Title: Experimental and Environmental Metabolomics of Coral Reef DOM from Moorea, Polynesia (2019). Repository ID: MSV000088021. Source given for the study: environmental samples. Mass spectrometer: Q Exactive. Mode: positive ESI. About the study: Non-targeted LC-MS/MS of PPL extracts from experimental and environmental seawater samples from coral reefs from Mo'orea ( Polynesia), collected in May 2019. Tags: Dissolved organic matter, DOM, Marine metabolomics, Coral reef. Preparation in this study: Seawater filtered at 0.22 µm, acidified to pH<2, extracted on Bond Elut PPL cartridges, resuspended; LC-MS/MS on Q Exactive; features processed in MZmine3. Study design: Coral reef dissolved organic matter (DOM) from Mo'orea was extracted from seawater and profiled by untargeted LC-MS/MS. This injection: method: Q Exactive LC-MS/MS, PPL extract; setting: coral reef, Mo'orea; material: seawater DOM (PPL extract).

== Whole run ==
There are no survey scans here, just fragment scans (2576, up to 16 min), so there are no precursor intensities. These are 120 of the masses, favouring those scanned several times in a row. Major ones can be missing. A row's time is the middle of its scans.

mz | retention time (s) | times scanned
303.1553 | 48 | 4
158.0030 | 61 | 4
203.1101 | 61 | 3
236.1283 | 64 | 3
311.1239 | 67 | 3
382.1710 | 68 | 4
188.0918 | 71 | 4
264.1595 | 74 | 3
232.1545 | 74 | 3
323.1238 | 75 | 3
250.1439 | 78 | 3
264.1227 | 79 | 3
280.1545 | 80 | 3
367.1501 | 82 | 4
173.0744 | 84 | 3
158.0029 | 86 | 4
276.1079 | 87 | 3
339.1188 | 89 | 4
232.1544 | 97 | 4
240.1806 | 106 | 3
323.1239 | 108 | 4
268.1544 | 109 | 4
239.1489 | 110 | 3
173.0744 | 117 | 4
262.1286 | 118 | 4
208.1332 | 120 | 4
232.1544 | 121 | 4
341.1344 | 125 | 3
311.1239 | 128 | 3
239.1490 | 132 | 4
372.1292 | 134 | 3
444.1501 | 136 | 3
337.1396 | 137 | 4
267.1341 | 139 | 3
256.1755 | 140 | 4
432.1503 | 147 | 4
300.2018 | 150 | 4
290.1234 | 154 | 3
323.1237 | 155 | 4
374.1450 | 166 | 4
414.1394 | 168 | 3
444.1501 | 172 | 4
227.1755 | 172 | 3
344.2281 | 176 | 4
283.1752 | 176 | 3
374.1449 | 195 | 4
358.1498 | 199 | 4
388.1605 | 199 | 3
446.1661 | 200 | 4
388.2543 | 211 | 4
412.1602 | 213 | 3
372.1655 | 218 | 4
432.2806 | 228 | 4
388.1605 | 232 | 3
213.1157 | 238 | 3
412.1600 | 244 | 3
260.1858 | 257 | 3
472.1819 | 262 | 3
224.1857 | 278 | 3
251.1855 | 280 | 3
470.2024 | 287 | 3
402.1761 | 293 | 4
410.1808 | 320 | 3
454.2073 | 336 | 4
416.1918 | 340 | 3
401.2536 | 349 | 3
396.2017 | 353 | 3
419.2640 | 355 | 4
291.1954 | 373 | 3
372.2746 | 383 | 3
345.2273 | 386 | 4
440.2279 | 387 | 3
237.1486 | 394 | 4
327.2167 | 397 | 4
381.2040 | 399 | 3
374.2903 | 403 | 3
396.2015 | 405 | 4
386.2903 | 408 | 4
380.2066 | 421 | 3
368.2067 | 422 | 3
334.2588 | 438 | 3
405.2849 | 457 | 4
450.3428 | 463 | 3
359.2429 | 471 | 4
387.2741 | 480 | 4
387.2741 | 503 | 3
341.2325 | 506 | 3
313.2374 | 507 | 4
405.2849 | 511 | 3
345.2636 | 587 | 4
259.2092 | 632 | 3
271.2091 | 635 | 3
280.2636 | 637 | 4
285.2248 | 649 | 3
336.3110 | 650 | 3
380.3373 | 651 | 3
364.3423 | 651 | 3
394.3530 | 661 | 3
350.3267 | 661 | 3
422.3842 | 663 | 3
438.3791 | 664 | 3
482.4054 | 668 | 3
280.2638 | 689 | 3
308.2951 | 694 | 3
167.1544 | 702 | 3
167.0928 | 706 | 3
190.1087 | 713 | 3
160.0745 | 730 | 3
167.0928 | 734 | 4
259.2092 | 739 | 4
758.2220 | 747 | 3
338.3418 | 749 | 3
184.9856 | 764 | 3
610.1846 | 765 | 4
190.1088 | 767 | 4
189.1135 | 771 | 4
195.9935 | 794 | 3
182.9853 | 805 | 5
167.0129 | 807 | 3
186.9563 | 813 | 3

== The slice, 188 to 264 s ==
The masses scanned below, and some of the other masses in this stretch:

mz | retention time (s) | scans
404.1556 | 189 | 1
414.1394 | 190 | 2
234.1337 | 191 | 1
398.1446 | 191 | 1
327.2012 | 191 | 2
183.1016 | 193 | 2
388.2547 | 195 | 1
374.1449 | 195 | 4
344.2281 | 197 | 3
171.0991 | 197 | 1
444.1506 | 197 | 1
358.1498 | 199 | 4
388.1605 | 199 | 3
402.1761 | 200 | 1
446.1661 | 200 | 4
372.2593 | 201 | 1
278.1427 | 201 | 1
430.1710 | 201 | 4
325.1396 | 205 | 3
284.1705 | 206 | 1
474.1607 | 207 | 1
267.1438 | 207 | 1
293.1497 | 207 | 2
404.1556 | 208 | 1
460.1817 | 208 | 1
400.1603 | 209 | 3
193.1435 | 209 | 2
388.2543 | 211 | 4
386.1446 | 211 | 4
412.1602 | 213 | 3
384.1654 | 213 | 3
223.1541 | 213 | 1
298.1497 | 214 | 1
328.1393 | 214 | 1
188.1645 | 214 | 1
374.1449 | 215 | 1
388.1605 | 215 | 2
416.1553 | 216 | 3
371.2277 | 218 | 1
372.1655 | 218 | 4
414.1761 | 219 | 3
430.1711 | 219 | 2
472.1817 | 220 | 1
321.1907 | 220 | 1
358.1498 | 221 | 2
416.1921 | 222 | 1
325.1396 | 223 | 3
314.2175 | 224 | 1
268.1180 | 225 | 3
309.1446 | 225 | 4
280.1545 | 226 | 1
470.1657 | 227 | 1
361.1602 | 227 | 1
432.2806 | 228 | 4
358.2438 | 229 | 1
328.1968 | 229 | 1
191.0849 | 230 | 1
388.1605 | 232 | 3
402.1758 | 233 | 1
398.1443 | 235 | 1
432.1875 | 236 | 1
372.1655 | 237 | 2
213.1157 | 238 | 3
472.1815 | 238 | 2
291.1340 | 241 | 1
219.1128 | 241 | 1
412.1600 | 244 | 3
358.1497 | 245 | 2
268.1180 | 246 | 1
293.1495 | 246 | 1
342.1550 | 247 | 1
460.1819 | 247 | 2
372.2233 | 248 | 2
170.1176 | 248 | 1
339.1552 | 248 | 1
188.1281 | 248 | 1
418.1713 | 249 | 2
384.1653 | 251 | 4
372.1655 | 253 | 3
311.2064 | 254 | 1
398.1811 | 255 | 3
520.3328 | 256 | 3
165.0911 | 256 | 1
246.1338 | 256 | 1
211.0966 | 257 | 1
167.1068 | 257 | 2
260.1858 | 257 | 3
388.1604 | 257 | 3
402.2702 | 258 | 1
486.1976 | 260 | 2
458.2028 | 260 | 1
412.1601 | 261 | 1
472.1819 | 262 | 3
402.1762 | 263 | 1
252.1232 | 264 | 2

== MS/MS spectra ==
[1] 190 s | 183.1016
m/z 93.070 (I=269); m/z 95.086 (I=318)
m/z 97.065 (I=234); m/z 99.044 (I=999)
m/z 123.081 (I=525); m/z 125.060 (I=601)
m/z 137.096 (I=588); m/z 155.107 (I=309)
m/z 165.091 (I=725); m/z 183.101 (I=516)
Composition C10H15O3+; not identified further.
Fragment ions:
  183.101 C10H15O3+ (precursor)
  165.091 C10H13O2+ (H2O lost)
  155.107 C9H15O2+ (CO lost)
  137.096 C9H13O+ (CH2O2 lost)
  125.060 C7H9O2+ (C3H6O lost)
  123.081 C8H11O+ (C2H4O2 lost)
  99.044 C5H7O2+ (C5H8O lost)
  97.065 C6H9O+ (C4H6O2 lost)
  95.086 C7H11+ (C3H4O3 lost)
  93.070 C7H9+ (C3H6O3 lost)

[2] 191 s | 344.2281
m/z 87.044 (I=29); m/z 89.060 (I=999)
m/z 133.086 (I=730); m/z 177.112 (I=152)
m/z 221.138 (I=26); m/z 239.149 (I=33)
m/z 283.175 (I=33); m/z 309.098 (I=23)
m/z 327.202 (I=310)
C14H30O8, seen as [M+NH4]+; assigned to heptaethylene glycol, OCCOCCOCCOCCOCCOCCOCCO. Likely class: Organooxygen compounds.
Fragment ions:
  327.202 C14H31O8+ (NH3 lost)
  177.112 C8H17O4+ (piece *CCOCCOCCOCCO)
  133.086 C6H13O3+ (piece *CCOCCOCCO)
  89.060 C4H9O2+ (piece *CCOCCO)
Chance of each structure for C14H30O8 [M+NH4]+:
  heptaethylene glycol, OCCOCCOCCOCCOCCOCCOCCO: 0.96
  not listed: 0.04

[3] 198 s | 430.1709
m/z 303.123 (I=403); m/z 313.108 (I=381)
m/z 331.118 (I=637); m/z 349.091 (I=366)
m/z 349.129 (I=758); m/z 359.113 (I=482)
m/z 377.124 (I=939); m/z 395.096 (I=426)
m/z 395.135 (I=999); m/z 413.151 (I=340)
Likely formula C19H24O10 ([M+NH4]+, ion C19H28NO10+).
Fragment ions:
  395.135 C19H23O9+ (H2O + NH3 lost)
  377.124 C19H21O8+ (2 H2O + NH3 lost)
  359.113 C19H19O7+
  349.129 C18H21O7+
  349.091 C17H17O8+
  331.118 C18H19O6+
  313.108 C18H17O5+
  303.123 C17H19O5+

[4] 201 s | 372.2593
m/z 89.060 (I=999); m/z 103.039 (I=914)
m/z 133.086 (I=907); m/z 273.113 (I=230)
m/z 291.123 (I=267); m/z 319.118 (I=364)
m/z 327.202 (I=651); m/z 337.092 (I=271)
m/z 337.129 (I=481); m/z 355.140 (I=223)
Likely formula C16H34O8 ([M+NH4]+, ion C16H38NO8+). Likely class: Organooxygen compounds.
Fragment ions:
  327.202 C14H31O8+ (C2H7N lost)
  133.086 C6H13O3+
  103.039 C4H7O3+
  89.060 C4H9O2+

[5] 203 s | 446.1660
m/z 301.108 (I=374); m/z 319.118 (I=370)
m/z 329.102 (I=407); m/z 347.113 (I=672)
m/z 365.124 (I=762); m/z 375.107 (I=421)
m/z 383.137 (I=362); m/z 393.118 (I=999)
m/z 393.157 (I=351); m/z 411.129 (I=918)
Likely formula C19H24O11 ([M+NH4]+, ion C19H28NO11+).
Fragment ions:
  411.129 C19H23O10+ (H2O + NH3 lost)
  393.118 C19H21O9+ (2 H2O + NH3 lost)
  375.107 C19H19O8+
  365.124 C18H21O8+
  347.113 C18H19O7+
  329.102 C18H17O6+
  319.118 C17H19O6+
  301.108 C17H17O5+

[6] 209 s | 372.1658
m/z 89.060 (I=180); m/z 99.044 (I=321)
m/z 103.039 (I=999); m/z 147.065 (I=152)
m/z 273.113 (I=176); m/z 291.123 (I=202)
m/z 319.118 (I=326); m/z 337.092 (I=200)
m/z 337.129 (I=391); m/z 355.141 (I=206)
Likely formula C17H22O8 ([M+NH4]+, ion C17H26NO8+).
Fragment ions:
  337.129 C17H21O7+ (H2O + NH3 lost)
  319.118 C17H19O6+ (2 H2O + NH3 lost)
  291.123 C16H19O5+
  273.113 C16H17O4+
  147.065 C6H11O4+
  103.039 C4H7O3+
  99.044 C5H7O2+
  89.060 C4H9O2+

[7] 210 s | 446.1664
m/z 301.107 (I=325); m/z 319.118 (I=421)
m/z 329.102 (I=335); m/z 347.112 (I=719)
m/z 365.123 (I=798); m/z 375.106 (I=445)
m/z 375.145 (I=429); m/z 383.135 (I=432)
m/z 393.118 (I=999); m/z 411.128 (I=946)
Likely formula C19H24O11 ([M+NH4]+, ion C19H28NO11+).
Fragment ions:
  411.128 C19H23O10+ (H2O + NH3 lost)
  393.118 C19H21O9+ (2 H2O + NH3 lost)
  365.123 C18H21O8+
  347.112 C18H19O7+
  329.102 C18H17O6+
  319.118 C17H19O6+
  301.107 C17H17O5+

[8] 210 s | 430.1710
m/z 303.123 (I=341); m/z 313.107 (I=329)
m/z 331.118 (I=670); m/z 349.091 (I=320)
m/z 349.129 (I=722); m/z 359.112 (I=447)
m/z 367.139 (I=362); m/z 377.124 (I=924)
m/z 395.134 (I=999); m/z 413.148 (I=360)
Likely formula C19H24O10 ([M+NH4]+, ion C19H28NO10+).
Fragment ions:
  395.134 C19H23O9+ (H2O + NH3 lost)
  377.124 C19H21O8+ (2 H2O + NH3 lost)
  367.139 C18H23O8+ (CH5NO2 lost)
  359.112 C19H19O7+
  349.129 C18H21O7+
  349.091 C17H17O8+
  331.118 C18H19O6+
  313.107 C18H17O5+
  303.123 C17H19O5+

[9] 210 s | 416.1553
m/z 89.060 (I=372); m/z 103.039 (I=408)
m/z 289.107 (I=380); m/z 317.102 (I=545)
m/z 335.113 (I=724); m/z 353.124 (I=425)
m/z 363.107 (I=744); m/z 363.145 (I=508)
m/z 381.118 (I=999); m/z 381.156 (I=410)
Likely formula C18H22O10 ([M+NH4]+, ion C18H26NO10+).
Fragment ions:
  381.118 C18H21O9+ (H2O + NH3 lost)
  363.107 C18H19O8+ (2 H2O + NH3 lost)
  353.124 C17H21O8+ (CH5NO2 lost)
  335.113 C17H19O7+
  317.102 C17H17O6+
  289.107 C16H17O5+
  103.039 C4H7O3+
  89.060 C4H9O2+

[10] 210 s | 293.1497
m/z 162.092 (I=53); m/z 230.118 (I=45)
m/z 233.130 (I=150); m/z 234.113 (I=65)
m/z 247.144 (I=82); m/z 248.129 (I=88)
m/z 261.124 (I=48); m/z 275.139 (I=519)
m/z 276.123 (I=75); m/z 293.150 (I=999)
Composition C15H21N2O4+; not identified further.
Fragment ions:
  293.150 C15H21N2O4+ (precursor)
  276.123 C15H18NO4+ (NH3 lost)
  275.139 C15H19N2O3+ (H2O lost)
  261.124 C14H17N2O3+ (CH4O lost)
  248.129 C14H18NO3+ (CH3NO lost)
  247.144 C14H19N2O2+ (CH2O2 lost)
  234.113 C13H16NO3+ (C2H5NO lost)
  230.118 C14H16NO2+ (CH5NO2 lost)
  162.092 C10H12NO+

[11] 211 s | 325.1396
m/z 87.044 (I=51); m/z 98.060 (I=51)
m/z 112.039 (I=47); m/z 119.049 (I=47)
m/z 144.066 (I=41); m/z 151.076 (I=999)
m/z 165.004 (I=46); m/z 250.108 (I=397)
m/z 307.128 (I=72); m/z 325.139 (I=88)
Likely formula C15H20N2O6 ([M+H]+, ion C15H21N2O6+).
Fragment ions:
  325.139 C15H21N2O6+ (precursor)
  250.108 C13H16NO4+ (C2H5NO2 lost)
  151.076 C9H11O2+
  144.066 C6H10NO3+
  119.049 C8H7O+
  112.039 C5H6NO2+
  98.060 C5H8NO+
  87.044 C4H7O2+
Chance of each structure for C15H20N2O6 [M+H]+:
  COc1cc(CCNC(=O)CCC(=O)NCC(=O)O)ccc1O (in silico): 0.10
  not listed: 0.90

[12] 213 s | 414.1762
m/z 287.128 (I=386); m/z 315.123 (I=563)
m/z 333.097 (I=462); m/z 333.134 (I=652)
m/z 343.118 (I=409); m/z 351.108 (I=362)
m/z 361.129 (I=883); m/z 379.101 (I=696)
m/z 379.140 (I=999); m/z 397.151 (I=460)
Likely formula C19H24O9 ([M+NH4]+, ion C19H28NO9+).
Fragment ions:
  397.151 C19H25O9+ (NH3 lost)
  379.140 C19H23O8+ (H2O + NH3 lost)
  361.129 C19H21O7+ (2 H2O + NH3 lost)
  351.108 C17H19O8+
  343.118 C19H19O6+
  333.134 C18H21O6+
  333.097 C17H17O7+
  315.123 C18H19O5+
  287.128 C17H19O4+

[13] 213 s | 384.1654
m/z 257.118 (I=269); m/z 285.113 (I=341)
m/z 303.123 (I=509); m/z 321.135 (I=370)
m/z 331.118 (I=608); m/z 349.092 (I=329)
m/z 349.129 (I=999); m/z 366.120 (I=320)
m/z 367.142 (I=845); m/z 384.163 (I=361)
Composition C18H26NO8+; not identified further.
Fragment ions:
  384.163 C18H26NO8+ (precursor)
  349.129 C18H21O7+ (H2O + NH3 lost)
  331.118 C18H19O6+ (2 H2O + NH3 lost)
  303.123 C17H19O5+
  285.113 C17H17O4+
  257.118 C16H17O3+

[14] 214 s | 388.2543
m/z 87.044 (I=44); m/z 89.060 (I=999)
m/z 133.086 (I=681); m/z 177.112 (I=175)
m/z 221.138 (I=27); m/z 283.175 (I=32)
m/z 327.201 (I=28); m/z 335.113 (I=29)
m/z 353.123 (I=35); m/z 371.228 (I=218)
C16H34O9, seen as [M+NH4]+; assigned to Octaethylene glycol, OCCOCCOCCOCCOCCOCCOCCOCCO. Likely class: Organooxygen compounds.
Fragment ions:
  371.228 C16H35O9+ (NH3 lost)
  177.112 C8H17O4+ (piece *CCOCCOCCOCCO)
  133.086 C6H13O3+ (piece *CCOCCOCCO)
  89.060 C4H9O2+ (piece *CCOCCO)
  87.044 C4H7O2+
Chance of each structure for C16H34O9 [M+NH4]+:
  Octaethylene glycol, OCCOCCOCCOCCOCCOCCOCCOCCO: 0.90
  not listed: 0.10

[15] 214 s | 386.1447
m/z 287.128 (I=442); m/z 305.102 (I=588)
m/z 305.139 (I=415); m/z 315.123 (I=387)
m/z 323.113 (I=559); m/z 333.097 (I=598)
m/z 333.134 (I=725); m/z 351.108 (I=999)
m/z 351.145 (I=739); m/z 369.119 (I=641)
Likely formula C17H20O9 ([M+NH4]+, ion C17H24NO9+).
Fragment ions:
  369.119 C17H21O9+ (NH3 lost)
  351.108 C17H19O8+ (H2O + NH3 lost)
  333.097 C17H17O7+ (2 H2O + NH3 lost)
  323.113 C16H19O7+ (CH5NO2 lost)
  305.102 C16H17O6+

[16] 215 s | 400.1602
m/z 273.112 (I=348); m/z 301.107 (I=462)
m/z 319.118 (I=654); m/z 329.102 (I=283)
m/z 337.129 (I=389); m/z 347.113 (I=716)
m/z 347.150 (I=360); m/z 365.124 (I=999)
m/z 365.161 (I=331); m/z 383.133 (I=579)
Composition C18H26NO9+; not identified further.
Fragment ions:
  383.133 C18H23O9+ (NH3 lost)
  365.124 C18H21O8+ (H2O + NH3 lost)
  347.113 C18H19O7+ (2 H2O + NH3 lost)
  337.129 C17H21O7+ (CH5NO2 lost)
  329.102 C18H17O6+
  319.118 C17H19O6+
  301.107 C17H17O5+
  273.112 C16H17O4+

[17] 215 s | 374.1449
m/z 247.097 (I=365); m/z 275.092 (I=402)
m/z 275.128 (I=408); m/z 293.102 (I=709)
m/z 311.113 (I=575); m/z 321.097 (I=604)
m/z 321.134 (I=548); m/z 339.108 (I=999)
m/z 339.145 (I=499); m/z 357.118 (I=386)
Likely formula C16H20O9 ([M+NH4]+, ion C16H24NO9+).
Fragment ions:
  357.118 C16H21O9+ (NH3 lost)
  339.108 C16H19O8+ (H2O + NH3 lost)
  321.097 C16H17O7+ (2 H2O + NH3 lost)
  311.113 C15H19O7+ (CH5NO2 lost)
  293.102 C15H17O6+
  275.092 C15H15O5+
  247.097 C14H15O4+

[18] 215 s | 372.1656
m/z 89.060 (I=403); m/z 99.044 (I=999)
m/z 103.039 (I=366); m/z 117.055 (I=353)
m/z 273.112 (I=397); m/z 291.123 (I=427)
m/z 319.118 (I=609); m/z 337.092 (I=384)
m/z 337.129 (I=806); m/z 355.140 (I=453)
Likely formula C17H22O8 ([M+NH4]+, ion C17H26NO8+).
Fragment ions:
  355.140 C17H23O8+ (NH3 lost)
  337.129 C17H21O7+ (H2O + NH3 lost)
  319.118 C17H19O6+ (2 H2O + NH3 lost)
  291.123 C16H19O5+
  273.112 C16H17O4+
  117.055 C5H9O3+
  103.039 C4H7O3+
  99.044 C5H7O2+
  89.060 C4H9O2+

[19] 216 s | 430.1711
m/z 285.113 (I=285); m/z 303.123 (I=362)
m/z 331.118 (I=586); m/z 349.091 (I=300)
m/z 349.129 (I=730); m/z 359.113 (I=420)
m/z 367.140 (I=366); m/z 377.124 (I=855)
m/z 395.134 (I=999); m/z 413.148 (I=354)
Likely formula C19H24O10 ([M+NH4]+, ion C19H28NO10+).
Fragment ions:
  395.134 C19H23O9+ (H2O + NH3 lost)
  377.124 C19H21O8+ (2 H2O + NH3 lost)
  367.140 C18H23O8+ (CH5NO2 lost)
  359.113 C19H19O7+
  349.129 C18H21O7+
  349.091 C17H17O8+
  331.118 C18H19O6+
  303.123 C17H19O5+
  285.113 C17H17O4+

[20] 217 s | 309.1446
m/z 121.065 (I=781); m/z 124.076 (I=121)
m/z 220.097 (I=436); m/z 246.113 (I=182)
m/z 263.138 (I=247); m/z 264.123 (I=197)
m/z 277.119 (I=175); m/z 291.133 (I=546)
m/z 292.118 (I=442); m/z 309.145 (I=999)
Likely formula C15H20N2O5 ([M+H]+, ion C15H21N2O5+).
Fragment ions:
  309.145 C15H21N2O5+ (precursor)
  292.118 C15H18NO5+ (NH3 lost)
  291.133 C15H19N2O4+ (H2O lost)
  277.119 C14H17N2O4+ (CH4O lost)
  264.123 C14H18NO4+ (CH3NO lost)
  263.138 C14H19N2O3+ (CH2O2 lost)
  246.113 C14H16NO3+ (CH5NO2 lost)
  220.097 C12H14NO3+ (C3H7NO2 lost)
  124.076 C7H10NO+
  121.065 C8H9O+
Chance of each structure for C15H20N2O5 [M+H]+:
  CC(NC(=O)CCC(=O)NCCc1ccc(O)cc1)C(=O)O: 0.09
  COC(=O)CNC(=O)CCC(=O)NCCc1ccc(O)cc1 (in silico): 0.03
  not listed: 0.88

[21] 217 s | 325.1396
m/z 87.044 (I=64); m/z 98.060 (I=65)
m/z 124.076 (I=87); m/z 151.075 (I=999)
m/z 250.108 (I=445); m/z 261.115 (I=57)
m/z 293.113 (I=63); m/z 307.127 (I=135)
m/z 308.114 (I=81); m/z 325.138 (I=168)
Likely formula C15H20N2O6 ([M+H]+, ion C15H21N2O6+).
Fragment ions:
  325.138 C15H21N2O6+ (precursor)
  308.114 C15H18NO6+ (NH3 lost)
  293.113 C14H17N2O5+ (CH4O lost)
  250.108 C13H16NO4+ (C2H5NO2 lost)
  151.075 C9H11O2+
  124.076 C7H10NO+
  98.060 C5H8NO+
  87.044 C4H7O2+
Chance of each structure for C15H20N2O6 [M+H]+:
  COc1cc(CCNC(=O)CCC(=O)NCC(=O)O)ccc1O (in silico): 0.10
  not listed: 0.90

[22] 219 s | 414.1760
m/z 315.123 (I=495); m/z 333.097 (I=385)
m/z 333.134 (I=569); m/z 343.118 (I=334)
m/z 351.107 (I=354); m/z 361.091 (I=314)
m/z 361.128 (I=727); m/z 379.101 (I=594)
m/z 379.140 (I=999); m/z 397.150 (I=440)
Likely formula C19H24O9 ([M+NH4]+, ion C19H28NO9+).
Fragment ions:
  397.150 C19H25O9+ (NH3 lost)
  379.140 C19H23O8+ (H2O + NH3 lost)
  361.128 C19H21O7+ (2 H2O + NH3 lost)
  351.107 C17H19O8+
  343.118 C19H19O6+
  333.134 C18H21O6+
  333.097 C17H17O7+
  315.123 C18H19O5+

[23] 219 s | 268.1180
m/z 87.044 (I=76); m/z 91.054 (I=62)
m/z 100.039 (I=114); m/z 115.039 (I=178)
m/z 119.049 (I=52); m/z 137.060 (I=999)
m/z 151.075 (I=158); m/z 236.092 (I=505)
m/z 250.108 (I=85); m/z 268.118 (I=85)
Likely formula C13H17NO5 ([M+H]+, ion C13H18NO5+). Likely class: Phenols.
Fragment ions:
  268.118 C13H18NO5+ (precursor)
  250.108 C13H16NO4+ (H2O lost)
  236.092 C12H14NO4+ (CH4O lost)
  151.075 C9H11O2+
  137.060 C8H9O2+
  119.049 C8H7O+
  115.039 C5H7O3+
  100.039 C4H6NO2+
  91.054 C7H7+
  87.044 C4H7O2+
Chance of each structure for C13H17NO5 [M+H]+:
  COC(=O)CCC(=O)NCCc1ccc(O)c(O)c1 (in silico): 0.08
  5-[2-(3,4-dihydroxyphenyl)ethylamino]-5-oxopentanoic acid, O=C(O)CCCC(=O)NCCc1ccc(O)c(O)c1 (in silico): 0.04
  not listed: 0.88

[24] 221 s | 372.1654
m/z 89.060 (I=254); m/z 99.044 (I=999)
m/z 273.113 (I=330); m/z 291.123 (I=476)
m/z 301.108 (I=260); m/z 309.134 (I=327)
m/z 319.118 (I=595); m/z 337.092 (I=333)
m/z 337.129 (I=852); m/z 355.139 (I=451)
Likely formula C17H22O8 ([M+NH4]+, ion C17H26NO8+).
Fragment ions:
  355.139 C17H23O8+ (NH3 lost)
  337.129 C17H21O7+ (H2O + NH3 lost)
  319.118 C17H19O6+ (2 H2O + NH3 lost)
  309.134 C16H21O6+ (CH5NO2 lost)
  301.108 C17H17O5+
  291.123 C16H19O5+
  273.113 C16H17O4+
  99.044 C5H7O2+
  89.060 C4H9O2+

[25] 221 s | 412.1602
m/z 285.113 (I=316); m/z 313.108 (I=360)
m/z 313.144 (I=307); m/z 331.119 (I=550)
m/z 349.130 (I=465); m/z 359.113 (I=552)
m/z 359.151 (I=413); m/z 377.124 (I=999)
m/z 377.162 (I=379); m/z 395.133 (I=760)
Composition C19H26NO9+; not identified further.
Fragment ions:
  395.133 C19H23O9+ (NH3 lost)
  377.124 C19H21O8+ (H2O + NH3 lost)
  359.113 C19H19O7+ (2 H2O + NH3 lost)
  331.119 C18H19O6+
  313.108 C18H17O5+
  285.113 C17H17O4+

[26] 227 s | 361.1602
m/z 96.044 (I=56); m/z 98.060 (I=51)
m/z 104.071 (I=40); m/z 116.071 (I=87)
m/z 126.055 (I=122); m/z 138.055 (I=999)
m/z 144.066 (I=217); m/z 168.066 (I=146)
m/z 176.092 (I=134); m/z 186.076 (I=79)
Best ion formula, uncertain: C15H25N2O8+.
Fragment ions:
  186.076 C8H12NO4+
  176.092 C7H14NO4+
  168.066 C8H10NO3+
  144.066 C6H10NO3+
  138.055 C7H8NO2+
  126.055 C6H8NO2+
  116.071 C5H10NO2+
  98.060 C5H8NO+
  96.044 C5H6NO+
Chance of each structure:
  COC(=O)C(C)NC(=O)C(C)OC1C(O)C2COC(O2)C1NC(C)=O as [M+H]+ (in silico): 0.09
  COC(=O)C(C)NC(=O)C(C)OC1C(O)C(CO)OC(O)C1NC(C)=O as [M+H-H2O]+ (in silico): 0.04
  not listed: 0.87

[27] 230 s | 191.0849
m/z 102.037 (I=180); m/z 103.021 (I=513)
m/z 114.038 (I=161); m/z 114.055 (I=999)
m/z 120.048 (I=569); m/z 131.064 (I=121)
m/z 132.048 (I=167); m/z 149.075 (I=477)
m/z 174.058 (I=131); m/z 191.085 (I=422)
Composition C7H15N2O2S+; not identified further. Likely class: Carboxylic acids and derivatives.
Fragment ions:
  191.085 C7H15N2O2S+ (precursor)
  174.058 C7H12NO2S+ (NH3 lost)
  149.075 C5H13N2OS+ (C2H2O lost)
  132.048 C5H10NOS+ (C2H5NO lost)
  131.064 C5H11N2S+ (C2H4O2 lost)
  120.048 C4H10NOS+ (C3H5NO lost)
  114.055 C5H8NO2+ (C2H7NS lost)
  114.038 C5H8NS+ (C2H7NO2 lost)
  103.021 C4H7OS+ (C3H8N2O lost)
  102.037 C4H8NS+ (C3H7NO2 lost)

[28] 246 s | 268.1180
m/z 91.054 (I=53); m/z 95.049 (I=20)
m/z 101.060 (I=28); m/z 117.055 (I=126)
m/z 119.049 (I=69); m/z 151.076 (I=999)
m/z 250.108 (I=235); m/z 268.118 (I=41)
Likely formula C13H17NO5 ([M+H]+, ion C13H18NO5+). Likely class: Phenols.
Fragment ions:
  268.118 C13H18NO5+ (precursor)
  250.108 C13H16NO4+ (H2O lost)
  151.076 C9H11O2+
  119.049 C8H7O+
  117.055 C5H9O3+
  91.054 C7H7+
Chance of each structure for C13H17NO5 [M+H]+:
  COc1cc(CCNC(=O)CCC(=O)O)ccc1O (in silico): 0.21
  COc1ccc(CCNC(=O)CCC(=O)O)cc1O: 0.10
  not listed: 0.69

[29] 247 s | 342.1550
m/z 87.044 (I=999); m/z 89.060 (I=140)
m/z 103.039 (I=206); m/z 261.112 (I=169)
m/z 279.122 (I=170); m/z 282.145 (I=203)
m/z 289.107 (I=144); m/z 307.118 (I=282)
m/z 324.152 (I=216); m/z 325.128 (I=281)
Likely formula C16H20O7 ([M+NH4]+, ion C16H24NO7+).
Fragment ions:
  325.128 C16H21O7+ (NH3 lost)
  307.118 C16H19O6+ (H2O + NH3 lost)
  289.107 C16H17O5+ (2 H2O + NH3 lost)
  279.122 C15H19O5+ (CH5NO2 lost)
  261.112 C15H17O4+
  103.039 C4H7O3+
  89.060 C4H9O2+
  87.044 C4H7O2+

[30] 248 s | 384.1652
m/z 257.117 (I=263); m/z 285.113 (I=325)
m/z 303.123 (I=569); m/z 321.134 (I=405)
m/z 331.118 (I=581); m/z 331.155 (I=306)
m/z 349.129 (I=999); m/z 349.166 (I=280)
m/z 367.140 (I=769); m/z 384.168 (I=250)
Likely formula C18H22O8 ([M+NH4]+, ion C18H26NO8+).
Fragment ions:
  384.168 C18H26NO8+ (precursor)
  349.129 C18H21O7+ (H2O + NH3 lost)
  331.118 C18H19O6+ (2 H2O + NH3 lost)
  321.134 C17H21O6+ (CH5NO2 lost)
  303.123 C17H19O5+
  285.113 C17H17O4+
  257.117 C16H17O3+

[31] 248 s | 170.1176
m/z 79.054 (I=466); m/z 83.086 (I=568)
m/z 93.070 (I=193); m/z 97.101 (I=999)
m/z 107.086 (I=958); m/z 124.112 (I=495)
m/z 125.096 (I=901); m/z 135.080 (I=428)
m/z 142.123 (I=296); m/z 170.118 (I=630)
Composition C9H16NO2+; not identified further.
Fragment ions:
  170.118 C9H16NO2+ (precursor)
  142.123 C8H16NO+ (CO lost)
  135.080 C9H11O+ (H2O + NH3 lost)
  125.096 C8H13O+ (CH3NO lost)
  124.112 C8H14N+ (CH2O2 lost)
  107.086 C8H11+ (CH5NO2 lost)
  97.101 C7H13+ (C2H3NO2 lost)
  93.070 C7H9+ (C2H7NO2 lost)
  83.086 C6H11+ (C3H5NO2 lost)
  79.054 C6H7+ (C3H9NO2 lost)

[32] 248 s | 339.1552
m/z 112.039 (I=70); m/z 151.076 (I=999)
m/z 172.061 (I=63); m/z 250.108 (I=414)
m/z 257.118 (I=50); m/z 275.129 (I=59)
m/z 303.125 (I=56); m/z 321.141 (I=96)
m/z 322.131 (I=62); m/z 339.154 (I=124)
Likely formula C16H22N2O6 ([M+H]+, ion C16H23N2O6+).
Fragment ions:
  339.154 C16H23N2O6+ (precursor)
  250.108 C13H16NO4+ (C3H7NO2 lost)
  172.061 C7H10NO4+
  151.076 C9H11O2+
  112.039 C5H6NO2+

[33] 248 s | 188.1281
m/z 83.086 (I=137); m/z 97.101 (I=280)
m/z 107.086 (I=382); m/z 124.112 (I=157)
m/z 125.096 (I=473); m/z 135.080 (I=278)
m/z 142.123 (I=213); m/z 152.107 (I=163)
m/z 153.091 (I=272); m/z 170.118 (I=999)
Tentatively 9-amino-9-oxononanoic acid, NC(=O)CCCCCCCC(=O)O (C9H17NO3, [M+H]+). Likely class: Fatty Acyls.
Fragment ions:
  170.118 C9H16NO2+ (H2O lost)
  153.091 C9H13O2+ (H2O + NH3 lost)
  152.107 C9H14NO+ (2 H2O lost)
  142.123 C8H16NO+ (CH2O2 lost)
  135.080 C9H11O+ (2 H2O + NH3 lost)
  125.096 C8H13O+ (CH5NO2 lost)
  124.112 C8H14N+ (CH2O2 + H2O lost)
  107.086 C8H11+
  97.101 C7H13+ (C2H5NO3 lost)
  83.086 C6H11+
Chance of each structure for C9H17NO3 [M+H]+:
  9-amino-9-oxononanoic acid, NC(=O)CCCCCCCC(=O)O: 0.53
  8-amino-7-oxononanoic acid, CC(N)C(=O)CCCCCC(=O)O: 0.07
  8-amino-2-methyl-8-oxooctanoic acid, CC(CCCCCC(N)=O)C(=O)O: 0.05
  not listed: 0.35

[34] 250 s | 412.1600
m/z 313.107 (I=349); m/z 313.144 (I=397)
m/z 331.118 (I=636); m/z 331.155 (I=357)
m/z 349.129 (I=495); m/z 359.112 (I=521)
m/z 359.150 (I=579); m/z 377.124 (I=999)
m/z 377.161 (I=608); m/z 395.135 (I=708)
Likely formula C19H22O9 ([M+NH4]+, ion C19H26NO9+).
Fragment ions:
  395.135 C19H23O9+ (NH3 lost)
  377.124 C19H21O8+ (H2O + NH3 lost)
  359.112 C19H19O7+ (2 H2O + NH3 lost)
  349.129 C18H21O7+ (CH5NO2 lost)
  331.118 C18H19O6+
  313.107 C18H17O5+

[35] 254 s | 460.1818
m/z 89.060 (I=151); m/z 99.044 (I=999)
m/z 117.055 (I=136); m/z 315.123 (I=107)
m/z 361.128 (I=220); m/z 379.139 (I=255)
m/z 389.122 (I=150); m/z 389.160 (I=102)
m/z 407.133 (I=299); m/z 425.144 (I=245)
Likely formula C20H26O11 ([M+NH4]+, ion C20H30NO11+).
Fragment ions:
  425.144 C20H25O10+ (H2O + NH3 lost)
  407.133 C20H23O9+ (2 H2O + NH3 lost)
  379.139 C19H23O8+
  361.128 C19H21O7+
  315.123 C18H19O5+
  117.055 C5H9O3+
  99.044 C5H7O2+
  89.060 C4H9O2+

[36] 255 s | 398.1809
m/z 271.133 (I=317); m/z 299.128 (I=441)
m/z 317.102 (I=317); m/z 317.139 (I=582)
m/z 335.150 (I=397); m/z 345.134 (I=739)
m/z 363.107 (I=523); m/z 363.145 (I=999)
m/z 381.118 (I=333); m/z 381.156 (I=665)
Likely formula C19H24O8 ([M+NH4]+, ion C19H28NO8+).
Fragment ions:
  363.145 C19H23O7+ (H2O + NH3 lost)
  345.134 C19H21O6+ (2 H2O + NH3 lost)
  335.150 C18H23O6+ (CH5NO2 lost)
  317.139 C18H21O5+
  317.102 C17H17O6+
  299.128 C18H19O4+
  271.133 C17H19O3+

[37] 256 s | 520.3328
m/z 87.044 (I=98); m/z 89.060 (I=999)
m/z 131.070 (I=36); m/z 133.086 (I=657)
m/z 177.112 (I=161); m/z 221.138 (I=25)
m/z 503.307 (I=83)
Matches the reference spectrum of undecaethylene glycol. Formula C22H46O12, ion [M+NH4]+, structure OCCOCCOCCOCCOCCOCCOCCOCCOCCOCCOCCO. Isomers are not excluded. Class: Organooxygen compounds.
Fragment ions:
  503.307 C22H47O12+ (NH3 lost)
  221.138 C10H21O5+ (piece *CCOCCOCCOCCOCCO)
  177.112 C8H17O4+ (piece *CCOCCOCCOCCO)
  133.086 C6H13O3+ (piece *CCOCCOCCO)
  131.070 C6H11O3+
  89.060 C4H9O2+ (piece *CCOCCO)
  87.044 C4H7O2+

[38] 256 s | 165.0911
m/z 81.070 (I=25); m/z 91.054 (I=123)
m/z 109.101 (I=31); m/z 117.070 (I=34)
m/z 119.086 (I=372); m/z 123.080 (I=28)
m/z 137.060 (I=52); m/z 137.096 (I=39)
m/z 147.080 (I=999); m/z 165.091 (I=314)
Composition C10H13O2+; not identified further.
Fragment ions:
  165.091 C10H13O2+ (precursor)
  147.080 C10H11O+ (H2O lost)
  137.060 C8H9O2+ (C2H4 lost)
  119.086 C9H11+ (CH2O2 lost)
  91.054 C7H7+ (C3H6O2 lost)

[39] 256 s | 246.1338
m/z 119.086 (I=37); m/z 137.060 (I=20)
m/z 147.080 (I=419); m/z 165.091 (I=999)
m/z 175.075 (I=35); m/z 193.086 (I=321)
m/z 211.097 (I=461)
Likely formula C11H16O5 ([M+NH4]+, ion C11H20NO5+).
Fragment ions:
  211.097 C11H15O4+ (H2O + NH3 lost)
  193.086 C11H13O3+ (2 H2O + NH3 lost)
  165.091 C10H13O2+
  147.080 C10H11O+

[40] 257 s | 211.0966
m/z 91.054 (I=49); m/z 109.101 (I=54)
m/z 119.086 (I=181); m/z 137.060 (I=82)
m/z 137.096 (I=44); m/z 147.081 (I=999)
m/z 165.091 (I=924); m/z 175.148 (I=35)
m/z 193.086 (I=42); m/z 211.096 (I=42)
Comes out with scan 39, and the two masses fit one molecule, C11H16O5, as [M+NH4]+ there and [M+H-H2O]+ here. That would make the ion C11H15O4+.
Fragment ions:
  211.096 C11H15O4+ (precursor)
  193.086 C11H13O3+ (H2O lost)
  165.091 C10H13O2+ (CH2O2 lost)
  147.081 C10H11O+ (CH2O2 + H2O lost)
  137.096 C9H13O+ (C2H2O3 lost)
  137.060 C8H9O2+ (C3H6O2 lost)
  119.086 C9H11+ (C2H4O4 lost)
  109.101 C8H13+
  91.054 C7H7+

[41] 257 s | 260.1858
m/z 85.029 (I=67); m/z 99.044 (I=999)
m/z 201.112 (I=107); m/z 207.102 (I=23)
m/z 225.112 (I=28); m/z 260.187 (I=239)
Composition C13H26NO4+; not identified further.
Fragment ions:
  260.187 C13H26NO4+ (precursor)
  201.112 C10H17O4+ (C3H9N lost)
  99.044 C5H7O2+
  85.029 C4H5O2+
Chance of each structure for C13H26NO4 [M]+:
  [4-carboxy-3-(3-methylbutanoyloxy)butyl]-trimethylazanium, CC(C)CC(=O)OC(CC[N+](C)(C)C)CC(=O)O: 0.09
  (4-carboxy-3-pentanoyloxybutyl)-trimethylazanium, CCCCC(=O)OC(CC[N+](C)(C)C)CC(=O)O: 0.05
  not listed: 0.86

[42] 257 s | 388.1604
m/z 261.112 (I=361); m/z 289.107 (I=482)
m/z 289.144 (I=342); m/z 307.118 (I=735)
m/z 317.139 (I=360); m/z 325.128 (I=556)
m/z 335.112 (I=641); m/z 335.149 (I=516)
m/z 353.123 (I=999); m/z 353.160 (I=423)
Likely formula C17H22O9 ([M+NH4]+, ion C17H26NO9+). Likely class: Prenol lipids.
Fragment ions:
  353.123 C17H21O8+ (H2O + NH3 lost)
  335.112 C17H19O7+ (2 H2O + NH3 lost)
  325.128 C16H21O7+ (CH5NO2 lost)
  307.118 C16H19O6+
  289.107 C16H17O5+
  261.112 C15H17O4+

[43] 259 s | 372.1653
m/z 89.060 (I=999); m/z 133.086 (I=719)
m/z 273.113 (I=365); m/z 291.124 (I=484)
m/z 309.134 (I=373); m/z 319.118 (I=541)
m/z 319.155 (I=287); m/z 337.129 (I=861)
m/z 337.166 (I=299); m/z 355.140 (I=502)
Likely formula C17H22O8 ([M+NH4]+, ion C17H26NO8+).
Fragment ions:
  355.140 C17H23O8+ (NH3 lost)
  337.129 C17H21O7+ (H2O + NH3 lost)
  319.118 C17H19O6+ (2 H2O + NH3 lost)
  309.134 C16H21O6+ (CH5NO2 lost)
  291.124 C16H19O5+
  273.113 C16H17O4+
  133.086 C6H13O3+
  89.060 C4H9O2+

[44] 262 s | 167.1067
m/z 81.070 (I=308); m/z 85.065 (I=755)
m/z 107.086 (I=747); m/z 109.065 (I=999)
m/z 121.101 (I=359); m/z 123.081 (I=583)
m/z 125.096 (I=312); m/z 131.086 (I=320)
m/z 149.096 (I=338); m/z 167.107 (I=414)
Likely formula C10H14O2 ([M+H]+, ion C10H15O2+).
Fragment ions:
  167.107 C10H15O2+ (precursor)
  149.096 C10H13O+ (H2O lost)
  131.086 C10H11+ (2 H2O lost)
  125.096 C8H13O+ (C2H2O lost)
  123.081 C8H11O+ (C2H4O lost)
  121.101 C9H13+ (CH2O2 lost)
  109.065 C7H9O+ (C3H6O lost)
  107.086 C8H11+ (C2H4O2 lost)
  85.065 C5H9O+ (C5H6O lost)
  81.070 C6H9+ (C4H6O2 lost)

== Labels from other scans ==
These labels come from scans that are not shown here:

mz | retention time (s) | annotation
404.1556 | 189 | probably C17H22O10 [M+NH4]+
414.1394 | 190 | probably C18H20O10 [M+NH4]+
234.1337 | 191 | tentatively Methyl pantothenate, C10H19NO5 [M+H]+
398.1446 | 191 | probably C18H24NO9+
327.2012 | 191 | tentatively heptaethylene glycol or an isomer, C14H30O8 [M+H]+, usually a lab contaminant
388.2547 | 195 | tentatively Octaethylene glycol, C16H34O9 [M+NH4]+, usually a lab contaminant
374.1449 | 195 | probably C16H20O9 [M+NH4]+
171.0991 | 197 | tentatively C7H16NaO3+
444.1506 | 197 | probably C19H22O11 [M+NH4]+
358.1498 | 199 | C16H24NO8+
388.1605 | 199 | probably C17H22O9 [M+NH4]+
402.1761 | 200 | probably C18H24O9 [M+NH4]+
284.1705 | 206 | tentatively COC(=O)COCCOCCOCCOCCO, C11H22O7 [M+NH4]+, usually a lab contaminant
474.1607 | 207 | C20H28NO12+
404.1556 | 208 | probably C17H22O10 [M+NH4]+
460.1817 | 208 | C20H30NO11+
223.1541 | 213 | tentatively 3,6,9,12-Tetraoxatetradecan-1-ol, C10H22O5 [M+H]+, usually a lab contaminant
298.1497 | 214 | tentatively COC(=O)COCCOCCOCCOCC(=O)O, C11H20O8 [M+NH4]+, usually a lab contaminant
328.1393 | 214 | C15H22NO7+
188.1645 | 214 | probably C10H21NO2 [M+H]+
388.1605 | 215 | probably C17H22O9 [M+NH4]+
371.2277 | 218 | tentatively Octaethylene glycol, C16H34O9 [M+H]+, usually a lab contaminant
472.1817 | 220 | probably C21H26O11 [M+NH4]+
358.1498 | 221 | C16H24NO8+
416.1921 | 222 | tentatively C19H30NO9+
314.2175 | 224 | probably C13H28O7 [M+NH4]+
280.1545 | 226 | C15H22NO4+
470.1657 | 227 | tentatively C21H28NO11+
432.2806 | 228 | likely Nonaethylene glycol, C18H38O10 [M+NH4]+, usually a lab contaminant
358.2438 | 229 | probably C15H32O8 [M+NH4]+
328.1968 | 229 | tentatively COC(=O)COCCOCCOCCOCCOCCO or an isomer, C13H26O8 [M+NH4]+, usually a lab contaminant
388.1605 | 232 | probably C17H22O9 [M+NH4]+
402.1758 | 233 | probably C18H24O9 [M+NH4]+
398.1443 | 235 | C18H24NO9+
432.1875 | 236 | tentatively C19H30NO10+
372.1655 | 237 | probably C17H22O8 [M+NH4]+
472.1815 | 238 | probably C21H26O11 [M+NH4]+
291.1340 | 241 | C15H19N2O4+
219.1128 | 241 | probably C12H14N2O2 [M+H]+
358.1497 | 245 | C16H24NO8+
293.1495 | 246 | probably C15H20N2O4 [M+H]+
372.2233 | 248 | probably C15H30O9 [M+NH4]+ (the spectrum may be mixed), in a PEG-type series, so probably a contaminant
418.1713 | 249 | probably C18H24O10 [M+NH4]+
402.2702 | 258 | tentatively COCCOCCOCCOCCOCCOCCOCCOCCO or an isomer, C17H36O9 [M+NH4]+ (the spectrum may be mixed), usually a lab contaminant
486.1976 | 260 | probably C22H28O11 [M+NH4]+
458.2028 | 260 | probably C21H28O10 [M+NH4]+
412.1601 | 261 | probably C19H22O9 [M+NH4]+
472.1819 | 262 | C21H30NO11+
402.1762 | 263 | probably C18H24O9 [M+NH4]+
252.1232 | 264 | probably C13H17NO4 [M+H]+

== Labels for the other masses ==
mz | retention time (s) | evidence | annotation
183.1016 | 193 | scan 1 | C10H15O3+
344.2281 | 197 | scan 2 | heptaethylene glycol, C14H30O8 [M+NH4]+, usually a lab contaminant
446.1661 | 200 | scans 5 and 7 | probably C19H24O11 [M+NH4]+
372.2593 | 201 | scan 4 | probably C16H34O8 [M+NH4]+
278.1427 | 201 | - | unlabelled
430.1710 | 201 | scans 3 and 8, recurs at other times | probably C19H24O10 [M+NH4]+ (perhaps background, or a peak's tail)
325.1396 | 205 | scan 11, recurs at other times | probably C15H20N2O6 [M+H]+ (perhaps background, or a peak's tail)
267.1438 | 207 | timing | probably [M+H]+ of the molecule that gives 284.1705 (tentatively COC(=O)COCCOCCOCCOCCO), usually a lab contaminant
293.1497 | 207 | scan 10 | C15H21N2O4+
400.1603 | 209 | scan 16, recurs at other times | C18H26NO9+ (perhaps background, or a peak's tail)
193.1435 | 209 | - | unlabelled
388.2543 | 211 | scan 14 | Octaethylene glycol, C16H34O9 [M+NH4]+, usually a lab contaminant
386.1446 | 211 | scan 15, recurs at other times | probably C17H20O9 [M+NH4]+ (perhaps background, or a peak's tail)
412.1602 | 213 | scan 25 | C19H26NO9+
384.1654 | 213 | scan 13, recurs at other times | C18H26NO8+ (perhaps background, or a peak's tail)
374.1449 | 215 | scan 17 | probably C16H20O9 [M+NH4]+
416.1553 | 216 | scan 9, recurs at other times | probably C18H22O10 [M+NH4]+ (perhaps background, or a peak's tail)
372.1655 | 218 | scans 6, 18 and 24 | probably C17H22O8 [M+NH4]+
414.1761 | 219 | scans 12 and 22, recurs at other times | probably C19H24O9 [M+NH4]+ (perhaps background, or a peak's tail)
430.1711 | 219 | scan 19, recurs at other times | probably C19H24O10 [M+NH4]+ (perhaps background, or a peak's tail)
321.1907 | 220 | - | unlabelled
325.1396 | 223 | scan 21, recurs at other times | probably C15H20N2O6 [M+H]+ (perhaps background, or a peak's tail)
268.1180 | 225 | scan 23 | probably C13H17NO5 [M+H]+
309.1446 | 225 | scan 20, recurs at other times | probably C15H20N2O5 [M+H]+ (perhaps background, or a peak's tail)
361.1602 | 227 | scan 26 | tentatively C15H25N2O8+
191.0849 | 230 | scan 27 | C7H15N2O2S+
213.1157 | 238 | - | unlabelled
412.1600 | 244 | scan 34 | probably C19H22O9 [M+NH4]+
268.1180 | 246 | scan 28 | probably C13H17NO5 [M+H]+
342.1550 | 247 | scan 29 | probably C16H20O7 [M+NH4]+
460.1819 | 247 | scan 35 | probably C20H26O11 [M+NH4]+
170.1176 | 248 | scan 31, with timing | probably [M+H-H2O]+ of the molecule that gives 188.1281 (tentatively 9-amino-9-oxononanoic acid)
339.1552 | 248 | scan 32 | probably C16H22N2O6 [M+H]+
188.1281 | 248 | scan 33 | tentatively 9-amino-9-oxononanoic acid, C9H17NO3 [M+H]+
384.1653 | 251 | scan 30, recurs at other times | probably C18H22O8 [M+NH4]+ (perhaps background, or a peak's tail)
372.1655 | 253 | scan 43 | probably C17H22O8 [M+NH4]+
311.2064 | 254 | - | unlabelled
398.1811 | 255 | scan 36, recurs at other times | probably C19H24O8 [M+NH4]+ (perhaps background, or a peak's tail)
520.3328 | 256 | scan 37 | putatively undecaethylene glycol, C22H46O12 [M+NH4]+, usually a lab contaminant
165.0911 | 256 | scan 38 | C10H13O2+
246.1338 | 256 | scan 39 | probably C11H16O5 [M+NH4]+
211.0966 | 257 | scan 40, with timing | probably [M+H-H2O]+ of the molecule that gives 246.1338 (C11H16O5)
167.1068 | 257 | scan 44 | probably C10H14O2 [M+H]+
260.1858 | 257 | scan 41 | C13H26NO4+
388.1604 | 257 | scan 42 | probably C17H22O9 [M+NH4]+

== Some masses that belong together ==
- At 206 s, 2 masses probably come from one molecule, tentatively COC(=O)COCCOCCOCCOCCO (C11H22O7), usually a lab contaminant: 284.1705 [M+NH4]+ and 267.1438 [M+H]+.
- At 248 s, 2 masses probably come from one molecule, tentatively 9-amino-9-oxononanoic acid (C9H17NO3): 188.1281 [M+H]+ and 170.1176 [M+H-H2O]+.
- At 256 s, 2 masses probably come from one molecule, C11H16O5: 246.1338 [M+NH4]+ and 211.0966 [M+H-H2O]+.